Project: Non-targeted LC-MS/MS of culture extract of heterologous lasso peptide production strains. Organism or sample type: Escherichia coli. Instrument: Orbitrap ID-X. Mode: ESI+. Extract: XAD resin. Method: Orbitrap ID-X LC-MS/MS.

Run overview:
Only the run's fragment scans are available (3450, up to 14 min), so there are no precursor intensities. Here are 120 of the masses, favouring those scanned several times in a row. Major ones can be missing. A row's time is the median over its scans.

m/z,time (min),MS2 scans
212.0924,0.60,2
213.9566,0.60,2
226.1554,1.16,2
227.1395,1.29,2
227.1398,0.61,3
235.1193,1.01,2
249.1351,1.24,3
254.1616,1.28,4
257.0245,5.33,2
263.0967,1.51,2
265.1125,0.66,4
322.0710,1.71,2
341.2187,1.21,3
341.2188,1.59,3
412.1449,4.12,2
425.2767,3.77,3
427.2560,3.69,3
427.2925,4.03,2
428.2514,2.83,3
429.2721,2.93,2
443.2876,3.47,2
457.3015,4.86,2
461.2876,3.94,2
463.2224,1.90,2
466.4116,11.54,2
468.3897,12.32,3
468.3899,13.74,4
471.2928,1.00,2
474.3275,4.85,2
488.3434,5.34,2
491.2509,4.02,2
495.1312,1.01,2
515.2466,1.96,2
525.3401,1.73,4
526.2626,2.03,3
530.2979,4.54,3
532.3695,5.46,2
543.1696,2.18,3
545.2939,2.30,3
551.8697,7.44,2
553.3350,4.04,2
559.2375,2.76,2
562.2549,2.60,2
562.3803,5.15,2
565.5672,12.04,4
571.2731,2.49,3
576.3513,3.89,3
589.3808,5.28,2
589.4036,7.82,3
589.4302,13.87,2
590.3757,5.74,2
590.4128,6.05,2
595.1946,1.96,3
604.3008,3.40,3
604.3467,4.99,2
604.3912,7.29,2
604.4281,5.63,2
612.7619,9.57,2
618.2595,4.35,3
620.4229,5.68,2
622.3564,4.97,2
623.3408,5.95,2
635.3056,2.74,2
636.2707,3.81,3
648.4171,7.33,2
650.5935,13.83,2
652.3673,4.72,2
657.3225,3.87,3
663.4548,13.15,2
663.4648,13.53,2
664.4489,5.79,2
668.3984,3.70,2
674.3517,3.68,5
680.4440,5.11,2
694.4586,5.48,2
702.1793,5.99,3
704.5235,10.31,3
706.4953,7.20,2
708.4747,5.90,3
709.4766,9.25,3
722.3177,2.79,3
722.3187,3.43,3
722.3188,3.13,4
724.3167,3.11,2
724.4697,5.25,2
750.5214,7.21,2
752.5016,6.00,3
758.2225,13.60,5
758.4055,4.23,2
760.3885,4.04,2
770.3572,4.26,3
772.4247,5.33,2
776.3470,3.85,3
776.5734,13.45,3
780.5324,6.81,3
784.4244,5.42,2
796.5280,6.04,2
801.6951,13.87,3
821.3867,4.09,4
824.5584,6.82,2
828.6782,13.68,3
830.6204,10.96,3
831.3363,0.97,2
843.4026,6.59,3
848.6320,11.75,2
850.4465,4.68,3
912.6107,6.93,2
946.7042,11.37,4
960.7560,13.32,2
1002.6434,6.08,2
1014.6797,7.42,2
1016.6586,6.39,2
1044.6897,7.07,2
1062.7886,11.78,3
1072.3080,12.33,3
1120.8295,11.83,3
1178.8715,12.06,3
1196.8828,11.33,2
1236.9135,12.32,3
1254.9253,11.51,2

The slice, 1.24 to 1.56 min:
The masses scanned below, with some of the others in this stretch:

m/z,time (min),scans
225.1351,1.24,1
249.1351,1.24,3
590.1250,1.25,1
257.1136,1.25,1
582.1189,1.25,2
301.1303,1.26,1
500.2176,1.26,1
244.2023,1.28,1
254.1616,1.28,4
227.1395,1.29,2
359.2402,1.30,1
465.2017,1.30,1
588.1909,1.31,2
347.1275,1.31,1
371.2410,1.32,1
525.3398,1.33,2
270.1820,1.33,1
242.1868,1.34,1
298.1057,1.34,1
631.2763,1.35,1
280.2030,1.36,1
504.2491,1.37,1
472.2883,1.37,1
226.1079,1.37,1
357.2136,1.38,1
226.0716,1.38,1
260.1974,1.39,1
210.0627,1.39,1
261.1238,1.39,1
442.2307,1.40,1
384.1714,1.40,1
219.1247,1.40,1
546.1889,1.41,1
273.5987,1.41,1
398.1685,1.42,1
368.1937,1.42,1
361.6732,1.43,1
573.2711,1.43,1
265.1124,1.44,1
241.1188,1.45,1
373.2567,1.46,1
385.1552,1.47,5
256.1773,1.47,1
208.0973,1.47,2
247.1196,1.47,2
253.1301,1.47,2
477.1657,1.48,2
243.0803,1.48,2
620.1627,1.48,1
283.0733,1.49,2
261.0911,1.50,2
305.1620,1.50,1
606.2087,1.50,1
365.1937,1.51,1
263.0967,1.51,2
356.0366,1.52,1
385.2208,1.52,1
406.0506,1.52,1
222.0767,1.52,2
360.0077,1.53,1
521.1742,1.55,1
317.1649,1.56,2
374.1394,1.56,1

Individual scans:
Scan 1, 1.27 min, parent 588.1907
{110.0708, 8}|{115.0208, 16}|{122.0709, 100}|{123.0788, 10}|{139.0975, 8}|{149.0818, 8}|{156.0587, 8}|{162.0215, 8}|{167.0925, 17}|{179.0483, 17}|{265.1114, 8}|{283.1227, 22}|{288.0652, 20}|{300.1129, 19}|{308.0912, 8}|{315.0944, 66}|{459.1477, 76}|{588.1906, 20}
Likely formula C22H33N7O8S2 ([M+H]+, ion C22H34N7O8S2+). Confidence 0.87.
Peak assignments: 588.1906 C22H34N7O8S2+ precursor | 459.1477 C17H27N6O5S2+ | 162.0215 C5H8NO3S+ | 156.0587 C6H10N3S+ | 139.0975 C6H11N4+ | 122.0709 C6H8N3+ | 115.0208 C5H7OS+ | 110.0708 C5H8N3+
Structure candidates for C22H33N7O8S2 [M+H]+, most likely first: CC(=C(CCO)SSCC(NC(=O)CCC(N)C(=O)O)C(=O)NCC(=O)O)N(C=O)Cc1cnc(C)nc1N (in silico) (15%) | other (85%)

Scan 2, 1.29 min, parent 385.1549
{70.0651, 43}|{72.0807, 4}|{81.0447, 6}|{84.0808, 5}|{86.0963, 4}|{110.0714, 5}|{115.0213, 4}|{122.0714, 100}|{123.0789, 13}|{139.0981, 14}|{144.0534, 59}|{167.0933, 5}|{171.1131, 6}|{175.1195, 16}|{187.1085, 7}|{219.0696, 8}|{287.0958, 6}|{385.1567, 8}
Tentative formulas, best first: C16H25N4O5S+ 0.14. Small ions: 171.1131 C8H15N2O2+, 139.0981 C6H11N4+, 122.0714 C6H8N3+, 84.0808 C5H10N+, 81.0447 C4H5N2+, 70.0651 C4H8N+.

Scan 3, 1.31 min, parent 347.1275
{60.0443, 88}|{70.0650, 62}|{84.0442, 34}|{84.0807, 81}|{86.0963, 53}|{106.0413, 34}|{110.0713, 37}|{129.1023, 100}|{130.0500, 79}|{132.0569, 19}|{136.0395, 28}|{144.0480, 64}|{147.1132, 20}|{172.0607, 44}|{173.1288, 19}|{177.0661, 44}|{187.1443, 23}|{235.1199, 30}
Tentative formulas, best first: C14H23N2O6S+ 0.50. Neutral losses: C8H13NO5 to 144.0480. Small ions: 173.1288 C8H17N2O2+, 147.1132 C6H15N2O2+, 130.0500 C5H8NO3+, 129.1023 C6H13N2O+, 110.0713 C5H8N3+, 86.0963 C5H12N+, 84.0807 C5H10N+, 84.0442 C4H6NO+, 70.0650 C4H8N+, 60.0443 C2H6NO+.

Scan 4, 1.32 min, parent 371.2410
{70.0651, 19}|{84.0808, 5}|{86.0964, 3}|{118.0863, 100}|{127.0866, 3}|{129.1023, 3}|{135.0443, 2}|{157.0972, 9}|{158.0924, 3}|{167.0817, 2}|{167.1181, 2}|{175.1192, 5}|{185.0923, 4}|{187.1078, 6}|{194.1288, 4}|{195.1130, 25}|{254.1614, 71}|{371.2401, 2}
Tentative formulas, best first: C16H31N6O4+ 0.23. Small ions: 157.0972 C7H13N2O2+, 118.0863 C5H12NO2+, 70.0651 C4H8N+.

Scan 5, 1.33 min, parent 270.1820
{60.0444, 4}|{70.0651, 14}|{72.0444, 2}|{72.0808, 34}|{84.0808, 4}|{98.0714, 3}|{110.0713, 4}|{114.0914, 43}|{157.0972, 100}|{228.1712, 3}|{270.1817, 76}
Tentative formulas, best first: C13H24N3O3+ 0.60. If right, neutral C13H23N3O3, [M+H]+. If C13H24N3O3+: peaks explained: 157.0972 C7H13N2O2+, 114.0914 C6H12NO+, 84.0808 C5H10N+, 72.0808 C4H10N+, 70.0651 C4H8N+, 60.0444 C2H6NO+.

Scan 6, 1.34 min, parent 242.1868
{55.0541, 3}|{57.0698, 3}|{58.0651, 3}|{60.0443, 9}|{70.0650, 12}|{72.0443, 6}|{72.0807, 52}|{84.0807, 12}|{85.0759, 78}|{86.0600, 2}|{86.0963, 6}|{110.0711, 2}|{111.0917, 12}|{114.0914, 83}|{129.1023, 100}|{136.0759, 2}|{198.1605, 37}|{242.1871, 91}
Best ion formula, uncertain: C12H24N3O2+. This scan alone may not settle the call. Confidence 0.69.
Peak assignments: 242.1871 C12H24N3O2+ precursor | 198.1605 C10H20N3O+ loss of C2H4O | 129.1023 C6H13N2O+ | 114.0914 C6H12NO+ | 111.0917 C6H11N2+ | 86.0963 C5H12N+ | 85.0759 C4H9N2+ | 84.0807 C5H10N+ | 72.0807 C4H10N+ | 72.0443 C3H6NO+ | 70.0650 C4H8N+ | 60.0443 C2H6NO+

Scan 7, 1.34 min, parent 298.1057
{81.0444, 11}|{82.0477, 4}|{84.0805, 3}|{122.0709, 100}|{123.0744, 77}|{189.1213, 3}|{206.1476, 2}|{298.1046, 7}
Small ions: 122.0709 C6H8N3+, 81.0444 C4H5N2+.

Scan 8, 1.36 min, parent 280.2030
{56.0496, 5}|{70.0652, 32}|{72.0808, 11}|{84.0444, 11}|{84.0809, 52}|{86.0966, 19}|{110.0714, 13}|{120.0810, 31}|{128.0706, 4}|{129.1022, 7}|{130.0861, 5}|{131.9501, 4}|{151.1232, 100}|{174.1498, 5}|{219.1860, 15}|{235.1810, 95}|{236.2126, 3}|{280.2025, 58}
Best ion formula, uncertain: C15H26N3O2+. Confidence 0.61.
Peak assignments: 280.2025 C15H26N3O2+ precursor | 235.1810 C14H23N2O+ loss of CH3NO | 219.1860 C14H23N2+ loss of CH3NO2 | 174.1498 C9H20NO2+ | 151.1232 C9H15N2+ | 130.0861 C6H12NO2+ | 129.1022 C6H13N2O+ | 128.0706 C6H10NO2+ | 120.0810 C8H10N+ | 110.0714 C5H8N3+ | 86.0966 C5H12N+ | 84.0809 C5H10N+ | 84.0444 C4H6NO+ | 72.0808 C4H10N+ | 70.0652 C4H8N+ | 56.0496 C3H6N+

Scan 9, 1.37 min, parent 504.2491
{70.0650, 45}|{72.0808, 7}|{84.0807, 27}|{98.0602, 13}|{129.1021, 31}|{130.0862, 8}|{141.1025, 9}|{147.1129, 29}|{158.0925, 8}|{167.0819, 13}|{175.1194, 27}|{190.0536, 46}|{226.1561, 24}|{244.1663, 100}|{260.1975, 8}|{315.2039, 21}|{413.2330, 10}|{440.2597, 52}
Best ion formula, uncertain: C21H38N5O7S+. This scan alone may not settle the call. Confidence 0.51.
Peak assignments: 315.2039 C14H27N4O4+ | 260.1975 C12H26N3O3+ | 244.1663 C11H22N3O3+ | 190.0536 C7H12NO3S+ | 175.1194 C6H15N4O2+ | 167.0819 C8H11N2O2+ | 158.0925 C6H12N3O2+ | 147.1129 C6H15N2O2+ | 141.1025 C7H13N2O+ | 130.0862 C6H12NO2+ | 129.1021 C6H13N2O+ | 98.0602 C5H8NO+ | 84.0807 C5H10N+ | 72.0808 C4H10N+ | 70.0650 C4H8N+
Structure candidates for C21H37N5O7S [M+H]+, most likely first: CSCCC(NC(=O)C1CCCN1C(=O)C(CCC(=O)O)NC(=O)C(N)CCCCN)C(=O)O (in silico) (10%) | other (90%)

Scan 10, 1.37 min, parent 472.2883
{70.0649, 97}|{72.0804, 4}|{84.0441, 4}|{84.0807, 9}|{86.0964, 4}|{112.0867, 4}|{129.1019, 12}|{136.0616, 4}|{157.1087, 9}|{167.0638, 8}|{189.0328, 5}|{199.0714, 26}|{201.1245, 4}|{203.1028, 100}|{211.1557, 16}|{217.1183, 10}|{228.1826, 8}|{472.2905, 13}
Composition C20H38N7O6+; not identified further. This scan alone may not settle the call. Confidence 0.93.
Peak assignments: 472.2905 C20H38N7O6+ precursor | 228.1826 C10H22N5O+ | 217.1183 C9H17N2O4+ | 211.1557 C10H19N4O+ | 203.1028 C8H15N2O4+ | 199.0714 C8H11N2O4+ | 157.1087 C6H13N4O+ | 129.1019 C6H13N2O+ | 112.0867 C5H10N3+ | 84.0807 C5H10N+ | 70.0649 C4H8N+

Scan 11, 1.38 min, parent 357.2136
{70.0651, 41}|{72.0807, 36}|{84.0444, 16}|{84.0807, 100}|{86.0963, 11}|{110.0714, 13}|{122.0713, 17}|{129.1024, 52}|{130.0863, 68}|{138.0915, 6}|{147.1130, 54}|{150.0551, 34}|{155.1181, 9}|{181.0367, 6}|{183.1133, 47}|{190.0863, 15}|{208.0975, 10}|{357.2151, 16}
Likely formula C16H28N4O5 ([M+H]+, ion C16H29N4O5+). Confidence 0.78. Class: Polypeptides.
Peak assignments: 357.2151 C16H29N4O5+ precursor | 208.0975 C11H14NO3+ | 190.0863 C11H12NO2+ | 183.1133 C9H15N2O2+ | 155.1181 C8H15N2O+ | 150.0551 C8H8NO2+ | 147.1130 C6H15N2O2+ | 138.0915 C8H12NO+ | 130.0863 C6H12NO2+ | 129.1024 C6H13N2O+ | 122.0713 C6H8N3+ | 110.0714 C5H8N3+ | 86.0963 C5H12N+ | 84.0807 C5H10N+ | 84.0444 C4H6NO+ | 72.0807 C4H10N+ | 70.0651 C4H8N+
Structure candidates for C16H28N4O5 [M+H]+, most likely first: PyroGlu-Val-Lys, CC(C)C(NC(=O)C1CCC(=O)N1)C(=O)NC(CCCCN)C(=O)O (47%) | other (53%)

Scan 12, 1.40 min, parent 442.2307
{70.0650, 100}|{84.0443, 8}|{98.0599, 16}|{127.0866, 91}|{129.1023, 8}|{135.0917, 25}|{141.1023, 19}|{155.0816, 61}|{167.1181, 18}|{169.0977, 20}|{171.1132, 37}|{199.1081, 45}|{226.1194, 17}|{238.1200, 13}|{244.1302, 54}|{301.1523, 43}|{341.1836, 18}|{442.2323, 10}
Likely formula C19H31N5O7 ([M+H]+, ion C19H32N5O7+). Confidence 0.91. Class: Polypeptides. This scan alone may not settle the call.
Peak assignments: 442.2323 C19H32N5O7+ precursor | 301.1523 C14H23NO6+• | 244.1302 C10H18N3O4+ | 238.1200 C13H18O4+• | 226.1194 C10H16N3O3+ | 199.1081 C9H15N2O3+ | 171.1132 C8H15N2O2+ | 169.0977 C8H13N2O2+ | 167.1181 C9H15N2O+ | 155.0816 C7H11N2O2+ | 141.1023 C7H13N2O+ | 135.0917 C8H11N2+ | 129.1023 C6H13N2O+ | 127.0866 C6H11N2O+ | 98.0599 C5H8NO+ | 84.0443 C4H6NO+ | 70.0650 C4H8N+

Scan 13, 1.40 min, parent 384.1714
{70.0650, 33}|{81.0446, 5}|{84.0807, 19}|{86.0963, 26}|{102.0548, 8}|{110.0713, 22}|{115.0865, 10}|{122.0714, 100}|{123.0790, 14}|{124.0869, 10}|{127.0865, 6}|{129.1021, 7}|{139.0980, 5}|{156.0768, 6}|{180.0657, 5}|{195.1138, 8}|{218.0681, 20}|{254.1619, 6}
Small ions: 156.0768 C6H10N3O2+, 139.0980 C6H11N4+, 127.0865 C6H11N2O+, 124.0869 C6H10N3+, 122.0714 C6H8N3+, 115.0865 C5H11N2O+, 110.0713 C5H8N3+, 102.0548 C4H8NO2+, 86.0963 C5H12N+, 84.0807 C5H10N+, 81.0446 C4H5N2+, 70.0650 C4H8N+.

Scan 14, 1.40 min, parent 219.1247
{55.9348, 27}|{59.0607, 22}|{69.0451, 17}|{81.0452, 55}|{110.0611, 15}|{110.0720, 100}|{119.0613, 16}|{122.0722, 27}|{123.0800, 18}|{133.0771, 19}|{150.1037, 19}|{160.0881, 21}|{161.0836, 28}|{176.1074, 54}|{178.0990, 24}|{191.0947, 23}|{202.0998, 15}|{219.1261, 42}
Best ion formula, uncertain: C11H15N4O+. Confidence 0.75.
Peak assignments: 219.1261 C11H15N4O+ precursor | 161.0836 C10H11NO+• | 123.0800 C8H11O+ loss of C3H4N4 | 122.0722 C6H8N3+ loss of C5H7NO | 119.0613 C7H7N2+ | 110.0720 C5H8N3+ | 110.0611 C6H8NO+ | 81.0452 C4H5N2+ | 69.0451 C3H5N2+ | 59.0607 C2H7N2+

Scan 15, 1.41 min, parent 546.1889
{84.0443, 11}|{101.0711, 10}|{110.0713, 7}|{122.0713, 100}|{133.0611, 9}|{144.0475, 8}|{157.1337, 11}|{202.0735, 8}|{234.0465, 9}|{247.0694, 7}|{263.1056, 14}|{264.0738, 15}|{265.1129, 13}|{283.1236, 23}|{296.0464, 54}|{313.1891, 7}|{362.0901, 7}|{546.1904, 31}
Tentative formulas, best first: C24H33N3NaO8S+ 0.10. Small ions: 157.1337 C8H17N2O+, 122.0713 C6H8N3+, 110.0713 C5H8N3+, 101.0711 C4H9N2O+, 84.0443 C4H6NO+.

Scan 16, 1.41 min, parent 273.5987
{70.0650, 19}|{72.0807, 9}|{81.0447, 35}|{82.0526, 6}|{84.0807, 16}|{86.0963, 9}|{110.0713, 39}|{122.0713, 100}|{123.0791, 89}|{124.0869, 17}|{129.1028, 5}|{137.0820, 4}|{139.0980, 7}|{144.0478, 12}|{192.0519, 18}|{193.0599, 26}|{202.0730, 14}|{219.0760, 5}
Small ions: 72.0807 C4H10N+, 70.0650 C4H8N+.

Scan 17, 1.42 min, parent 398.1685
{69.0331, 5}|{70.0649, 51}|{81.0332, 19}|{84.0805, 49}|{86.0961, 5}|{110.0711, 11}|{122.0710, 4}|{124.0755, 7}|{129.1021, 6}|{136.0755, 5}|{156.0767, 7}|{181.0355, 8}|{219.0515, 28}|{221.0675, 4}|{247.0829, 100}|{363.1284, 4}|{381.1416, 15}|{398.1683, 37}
Tentative formulas, best first: C16H24N5O7+ 0.56. If C16H24N5O7+: assigned product ions: 381.1416 C16H21N4O7+, 363.1284 C16H19N4O6+, 247.0829 C11H11N4O3+, 221.0675 C9H9N4O3+, 219.0515 C9H7N4O3+, 181.0355 C6H5N4O3+, 156.0767 C6H10N3O2+, 136.0755 C8H10NO+, 129.1021 C6H13N2O+, 124.0755 C7H10NO+, 122.0710 C6H8N3+, 110.0711 C5H8N3+, 86.0961 C5H12N+, 84.0805 C5H10N+, 81.0332 C5H5O+, 70.0649 C4H8N+, 69.0331 C4H5O+. Neutral losses: NH3 to 381.1416.

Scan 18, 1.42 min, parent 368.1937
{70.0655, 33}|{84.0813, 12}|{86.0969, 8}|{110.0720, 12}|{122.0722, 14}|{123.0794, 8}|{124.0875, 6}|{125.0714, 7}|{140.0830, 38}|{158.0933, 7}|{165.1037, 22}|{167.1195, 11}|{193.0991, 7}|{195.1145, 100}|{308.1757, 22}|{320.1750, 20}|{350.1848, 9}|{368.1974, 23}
Best ion formula, uncertain: C16H26N5O5+.

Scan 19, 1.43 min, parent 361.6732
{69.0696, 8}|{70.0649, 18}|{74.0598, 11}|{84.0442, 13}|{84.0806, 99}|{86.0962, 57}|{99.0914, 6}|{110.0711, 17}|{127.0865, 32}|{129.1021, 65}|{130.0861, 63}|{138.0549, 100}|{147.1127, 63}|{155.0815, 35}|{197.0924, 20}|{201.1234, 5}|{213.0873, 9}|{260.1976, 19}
Small ions: 155.0815 C7H11N2O2+, 147.1127 C6H15N2O2+, 138.0549 C7H8NO2+, 130.0861 C6H12NO2+, 127.0865 C6H11N2O+, 110.0711 C5H8N3+, 99.0914 C5H11N2+, 86.0962 C5H12N+, 84.0806 C5H10N+, 84.0442 C4H6NO+, 74.0598 C3H8NO+, 70.0649 C4H8N+, 69.0696 C5H9+.

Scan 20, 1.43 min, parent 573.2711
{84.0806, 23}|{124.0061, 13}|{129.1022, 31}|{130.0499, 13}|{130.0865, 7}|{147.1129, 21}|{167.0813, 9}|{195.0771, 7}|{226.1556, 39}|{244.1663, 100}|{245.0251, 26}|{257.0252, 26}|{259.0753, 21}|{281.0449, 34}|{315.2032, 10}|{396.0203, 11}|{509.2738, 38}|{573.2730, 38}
Small ions: 147.1129 C6H15N2O2+, 130.0865 C6H12NO2+, 130.0499 C5H8NO3+, 129.1022 C6H13N2O+, 84.0806 C5H10N+.

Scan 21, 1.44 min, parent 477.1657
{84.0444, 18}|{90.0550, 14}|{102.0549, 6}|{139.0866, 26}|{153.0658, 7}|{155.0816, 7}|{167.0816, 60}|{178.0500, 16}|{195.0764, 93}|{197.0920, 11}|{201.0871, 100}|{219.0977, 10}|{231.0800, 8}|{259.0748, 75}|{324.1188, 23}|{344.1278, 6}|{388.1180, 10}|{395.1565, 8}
Likely formula C18H28N4O9S ([M+H]+, ion C18H29N4O9S+). Confidence 0.82.
Peak assignments: 395.1565 C17H23N4O7+ | 388.1180 C15H22N3O7S+ loss of C3H7NO2 | 344.1278 C14H22N3O5S+ | 324.1188 C14H18N3O6+ | 219.0977 C8H15N2O5+ | 201.0871 C8H13N2O4+ | 197.0920 C9H13N2O3+ | 195.0764 C9H11N2O3+ | 178.0500 C9H8NO3+ | 167.0816 C8H11N2O2+ | 155.0816 C7H11N2O2+ | 153.0658 C7H9N2O2+ | 139.0866 C7H11N2O+ | 102.0549 C4H8NO2+ | 90.0550 C3H8NO2+ | 84.0444 C4H6NO+
Structure candidates for C18H28N4O9S [M+H]+, most likely first: CC(NC(=O)C(CCC(=O)O)NC(=O)C(CCS(C)=O)NC(=O)C1CCC(=O)N1)C(=O)O (in silico) (10%) | other (90%)

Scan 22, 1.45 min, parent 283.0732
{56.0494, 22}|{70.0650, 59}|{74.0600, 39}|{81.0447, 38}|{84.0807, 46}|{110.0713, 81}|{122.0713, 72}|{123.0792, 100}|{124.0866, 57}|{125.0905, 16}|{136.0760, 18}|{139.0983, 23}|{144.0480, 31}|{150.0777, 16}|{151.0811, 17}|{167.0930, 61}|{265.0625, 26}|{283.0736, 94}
Likely formula C10H16N2O4S ([M+Na]+, ion C10H16N2NaO4S+). Another ion of the same compound would help confirm this. Confidence 0.92.
Peak assignments: 283.0736 C10H16N2NaO4S+ precursor | 265.0625 C10H14N2NaO3S+ loss of H2O | 144.0480 C6H10NOS+ | 136.0760 C8H10NO+ | 84.0807 C5H10N+ | 81.0447 C4H5N2+ | 74.0600 C3H8NO+ | 70.0650 C4H8N+ | 56.0494 C3H6N+

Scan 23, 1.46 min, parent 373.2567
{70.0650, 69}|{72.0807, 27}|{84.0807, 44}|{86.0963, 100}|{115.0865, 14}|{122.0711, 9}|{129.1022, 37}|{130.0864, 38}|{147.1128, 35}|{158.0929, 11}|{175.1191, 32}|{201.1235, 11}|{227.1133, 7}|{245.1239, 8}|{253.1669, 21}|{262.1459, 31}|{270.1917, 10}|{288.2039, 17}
Best ion formula, uncertain: C16H33N6O4+. Confidence 0.54.
Peak assignments: 288.2039 C12H26N5O3+ loss of C4H7NO | 270.1917 C12H24N5O2+ | 253.1669 C12H21N4O2+ | 245.1239 C9H17N4O4+ | 227.1133 C9H15N4O3+ | 201.1235 C9H17N2O3+ | 175.1191 C6H15N4O2+ | 158.0929 C6H12N3O2+ | 147.1128 C6H15N2O2+ | 130.0864 C6H12NO2+ | 129.1022 C6H13N2O+ | 122.0711 C6H8N3+ | 115.0865 C5H11N2O+ | 86.0963 C5H12N+ | 84.0807 C5H10N+ | 72.0807 C4H10N+ | 70.0650 C4H8N+

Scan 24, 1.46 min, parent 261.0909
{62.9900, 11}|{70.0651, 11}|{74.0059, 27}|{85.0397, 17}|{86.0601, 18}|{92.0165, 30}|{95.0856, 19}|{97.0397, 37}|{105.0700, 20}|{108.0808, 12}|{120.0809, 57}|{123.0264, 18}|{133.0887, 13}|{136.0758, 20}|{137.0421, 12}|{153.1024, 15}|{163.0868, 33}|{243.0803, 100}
Appears at about the same time as scan 22, and together they fit one molecule, C10H16N2O4S, as [M+Na]+ there and [M+H]+ here. Tentatively Biotin sulfoxide, O=C(O)CCCCC1C2NC(=O)NC2C[S+]1[O-] or a related isomer (C10H16N2O4S, [M+H]+). Confidence 0.50.
Peak assignments: 243.0803 C10H15N2O3S+ loss of H2O | 163.0868 C9H11N2O+ | 153.1024 C8H13N2O+ | 137.0421 C8H9S+ | 136.0758 C8H10NO+ | 123.0264 C7H7S+ | 120.0809 C8H10N+ | 108.0808 C7H10N+ | 105.0700 C8H9+ | 97.0397 C4H5N2O+ | 95.0856 C7H11+ | 92.0165 C2H6NOS+ | 86.0601 C4H8NO+ | 85.0397 C3H5N2O+ | 74.0059 C2H4NS+ | 70.0651 C4H8N+ | 62.9900 CH3OS+
Structure candidates for C10H16N2O4S [M+H]+, most likely first: Biotin sulfoxide, O=C(O)CCCCC1C2NC(=O)NC2C[S+]1[O-] (42%) | O=C(O)CCCCC1SC(O)C2NC(=O)NC12 (4%) | O=C(O)CCCCC1SCC2NC(=O)NC21O (4%) | other (50%)

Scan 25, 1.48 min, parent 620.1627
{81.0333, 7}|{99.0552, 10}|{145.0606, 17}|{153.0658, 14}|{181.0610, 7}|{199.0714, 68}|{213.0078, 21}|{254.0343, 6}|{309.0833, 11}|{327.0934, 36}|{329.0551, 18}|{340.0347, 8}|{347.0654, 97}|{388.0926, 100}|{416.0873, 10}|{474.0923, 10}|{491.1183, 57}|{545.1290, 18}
Neutral losses: C2H5NO2 to 545.1290, C5H7NO3 to 491.1183. Small ions: 153.0658 C7H9N2O2+, 145.0606 C5H9N2O3+, 99.0552 C4H7N2O+, 81.0333 C5H5O+.

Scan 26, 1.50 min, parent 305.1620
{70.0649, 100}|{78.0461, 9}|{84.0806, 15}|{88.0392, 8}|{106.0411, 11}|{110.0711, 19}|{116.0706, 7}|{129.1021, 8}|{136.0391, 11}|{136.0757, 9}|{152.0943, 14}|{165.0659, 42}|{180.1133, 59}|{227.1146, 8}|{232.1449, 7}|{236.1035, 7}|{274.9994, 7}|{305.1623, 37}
Best ion formula, uncertain: C15H21N4O3+. Confidence 0.82.
Peak assignments: 305.1623 C15H21N4O3+ precursor | 236.1035 C11H14N3O3+ loss of C4H7N | 232.1449 C13H18N3O+ loss of C2H3NO2 | 227.1146 C9H15N4O3+ loss of C6H6 | 180.1133 C9H14N3O+ | 165.0659 C8H9N2O2+ | 152.0943 C8H12N2O+• | 136.0757 C8H10NO+ | 136.0391 C7H6NO2+ | 129.1021 C6H13N2O+ | 116.0706 C5H10NO2+ | 110.0711 C5H8N3+ | 106.0411 C7H6O+• | 88.0392 C3H6NO2+ | 84.0806 C5H10N+ | 70.0649 C4H8N+

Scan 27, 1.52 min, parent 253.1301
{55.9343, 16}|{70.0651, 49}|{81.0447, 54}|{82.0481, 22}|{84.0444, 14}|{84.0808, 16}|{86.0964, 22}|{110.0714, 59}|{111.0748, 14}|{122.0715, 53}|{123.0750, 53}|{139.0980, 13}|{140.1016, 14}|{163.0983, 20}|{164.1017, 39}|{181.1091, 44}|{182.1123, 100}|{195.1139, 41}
Composition C11H17N4O3+; not identified further. This scan alone may not settle the call. Confidence 0.92.
Peak assignments: 181.1091 C8H13N4O+ loss of C3H4O2 | 163.0983 C8H11N4+ loss of C3H6O3 | 139.0980 C6H11N4+ | 122.0715 C6H8N3+ | 110.0714 C5H8N3+ | 86.0964 C5H12N+ | 84.0808 C5H10N+ | 84.0444 C4H6NO+ | 81.0447 C4H5N2+ | 70.0651 C4H8N+

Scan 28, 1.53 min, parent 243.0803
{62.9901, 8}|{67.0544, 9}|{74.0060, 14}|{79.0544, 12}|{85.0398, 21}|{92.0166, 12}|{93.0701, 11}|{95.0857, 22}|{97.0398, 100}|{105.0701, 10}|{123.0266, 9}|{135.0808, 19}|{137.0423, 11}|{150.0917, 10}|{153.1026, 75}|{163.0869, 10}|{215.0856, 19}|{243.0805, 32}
Comes out with scan 24, and together they fit one molecule, C10H16N2O4S, as [M+H]+ there and [M+H-H2O]+ here. Going by this scan only: Tentative formulas, best first: C10H15N2O3S+ 0.80. If right, neutral C10H14N2O3S, [M+H]+. If C10H15N2O3S+: peaks explained: 215.0856 C9H15N2O2S+, 163.0869 C9H11N2O+, 153.1026 C8H13N2O+, 150.0917 C9H12NO+, 137.0423 C8H9S+, 135.0808 C9H11O+, 123.0266 C7H7S+, 105.0701 C8H9+, 97.0398 C4H5N2O+, 95.0857 C7H11+, 93.0701 C7H9+, 92.0166 C2H6NOS+, 85.0398 C3H5N2O+, 79.0544 C6H7+, 74.0060 C2H4NS+, 67.0544 C5H7+, 62.9901 CH3OS+. Neutral losses: CO to 215.0856.

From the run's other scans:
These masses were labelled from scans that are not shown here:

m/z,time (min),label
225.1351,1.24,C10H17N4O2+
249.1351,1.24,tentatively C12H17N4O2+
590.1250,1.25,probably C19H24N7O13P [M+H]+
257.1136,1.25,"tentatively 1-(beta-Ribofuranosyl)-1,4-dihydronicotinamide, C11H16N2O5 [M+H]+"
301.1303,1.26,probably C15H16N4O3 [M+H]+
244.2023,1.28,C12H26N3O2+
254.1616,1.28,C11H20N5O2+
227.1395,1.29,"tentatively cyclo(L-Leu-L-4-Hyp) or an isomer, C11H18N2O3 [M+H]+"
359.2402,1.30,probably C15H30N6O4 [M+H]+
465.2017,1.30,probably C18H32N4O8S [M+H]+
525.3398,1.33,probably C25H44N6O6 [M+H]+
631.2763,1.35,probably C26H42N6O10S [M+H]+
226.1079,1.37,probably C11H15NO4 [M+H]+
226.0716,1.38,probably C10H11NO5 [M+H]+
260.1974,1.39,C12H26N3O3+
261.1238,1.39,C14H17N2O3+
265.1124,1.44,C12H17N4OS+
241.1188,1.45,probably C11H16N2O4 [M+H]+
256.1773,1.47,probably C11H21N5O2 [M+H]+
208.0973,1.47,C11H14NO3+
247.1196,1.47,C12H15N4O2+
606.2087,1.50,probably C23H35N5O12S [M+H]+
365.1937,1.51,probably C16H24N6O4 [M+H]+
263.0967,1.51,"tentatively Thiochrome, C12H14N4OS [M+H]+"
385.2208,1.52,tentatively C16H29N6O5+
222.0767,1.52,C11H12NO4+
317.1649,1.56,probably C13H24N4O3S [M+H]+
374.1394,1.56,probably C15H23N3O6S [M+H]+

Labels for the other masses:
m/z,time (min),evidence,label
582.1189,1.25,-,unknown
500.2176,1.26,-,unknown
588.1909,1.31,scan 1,probably C22H33N7O8S2 [M+H]+
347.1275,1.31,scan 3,unknown
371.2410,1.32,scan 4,unknown
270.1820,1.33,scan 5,unknown
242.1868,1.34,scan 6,tentatively C12H24N3O2+
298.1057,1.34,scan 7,unknown
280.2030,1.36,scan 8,tentatively C15H26N3O2+
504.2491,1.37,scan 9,tentatively C21H38N5O7S+
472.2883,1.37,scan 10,probably C20H38N7O6+
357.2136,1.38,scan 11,probably C16H28N4O5 [M+H]+
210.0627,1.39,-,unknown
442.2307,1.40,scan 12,probably C19H31N5O7 [M+H]+
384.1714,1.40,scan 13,unknown
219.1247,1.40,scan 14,tentatively C11H15N4O+
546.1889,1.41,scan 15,unknown
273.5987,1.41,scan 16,unknown
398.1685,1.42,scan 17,unknown
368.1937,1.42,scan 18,tentatively C16H26N5O5+
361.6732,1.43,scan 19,unknown
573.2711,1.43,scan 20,unknown
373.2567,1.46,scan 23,tentatively C16H33N6O4+
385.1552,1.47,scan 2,unknown
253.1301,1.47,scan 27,probably C11H17N4O3+
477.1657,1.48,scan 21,probably C18H28N4O9S [M+H]+
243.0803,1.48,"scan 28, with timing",probably [M+H-H2O]+ of the molecule that gives 261.0911 (tentatively Biotin sulfoxide or an isomer)
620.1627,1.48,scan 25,unknown
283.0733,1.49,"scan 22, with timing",probably [M+Na]+ of the molecule that gives 261.0911 (tentatively Biotin sulfoxide or an isomer)
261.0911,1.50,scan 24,"tentatively Biotin sulfoxide or an isomer, C10H16N2O4S [M+H]+"
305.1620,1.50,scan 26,tentatively C15H21N4O3+
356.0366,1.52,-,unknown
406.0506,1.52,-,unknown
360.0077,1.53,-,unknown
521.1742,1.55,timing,probably [2M+H]+ of the molecule that gives 261.0911 (tentatively Biotin sulfoxide or an isomer)

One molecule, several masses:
- At 1.50 min, 4 masses probably come from one molecule, tentatively Biotin sulfoxide or an isomer (C10H16N2O4S): 261.0911 [M+H]+, 283.0733 [M+Na]+, 243.0803 [M+H-H2O]+ and 521.1742 [2M+H]+.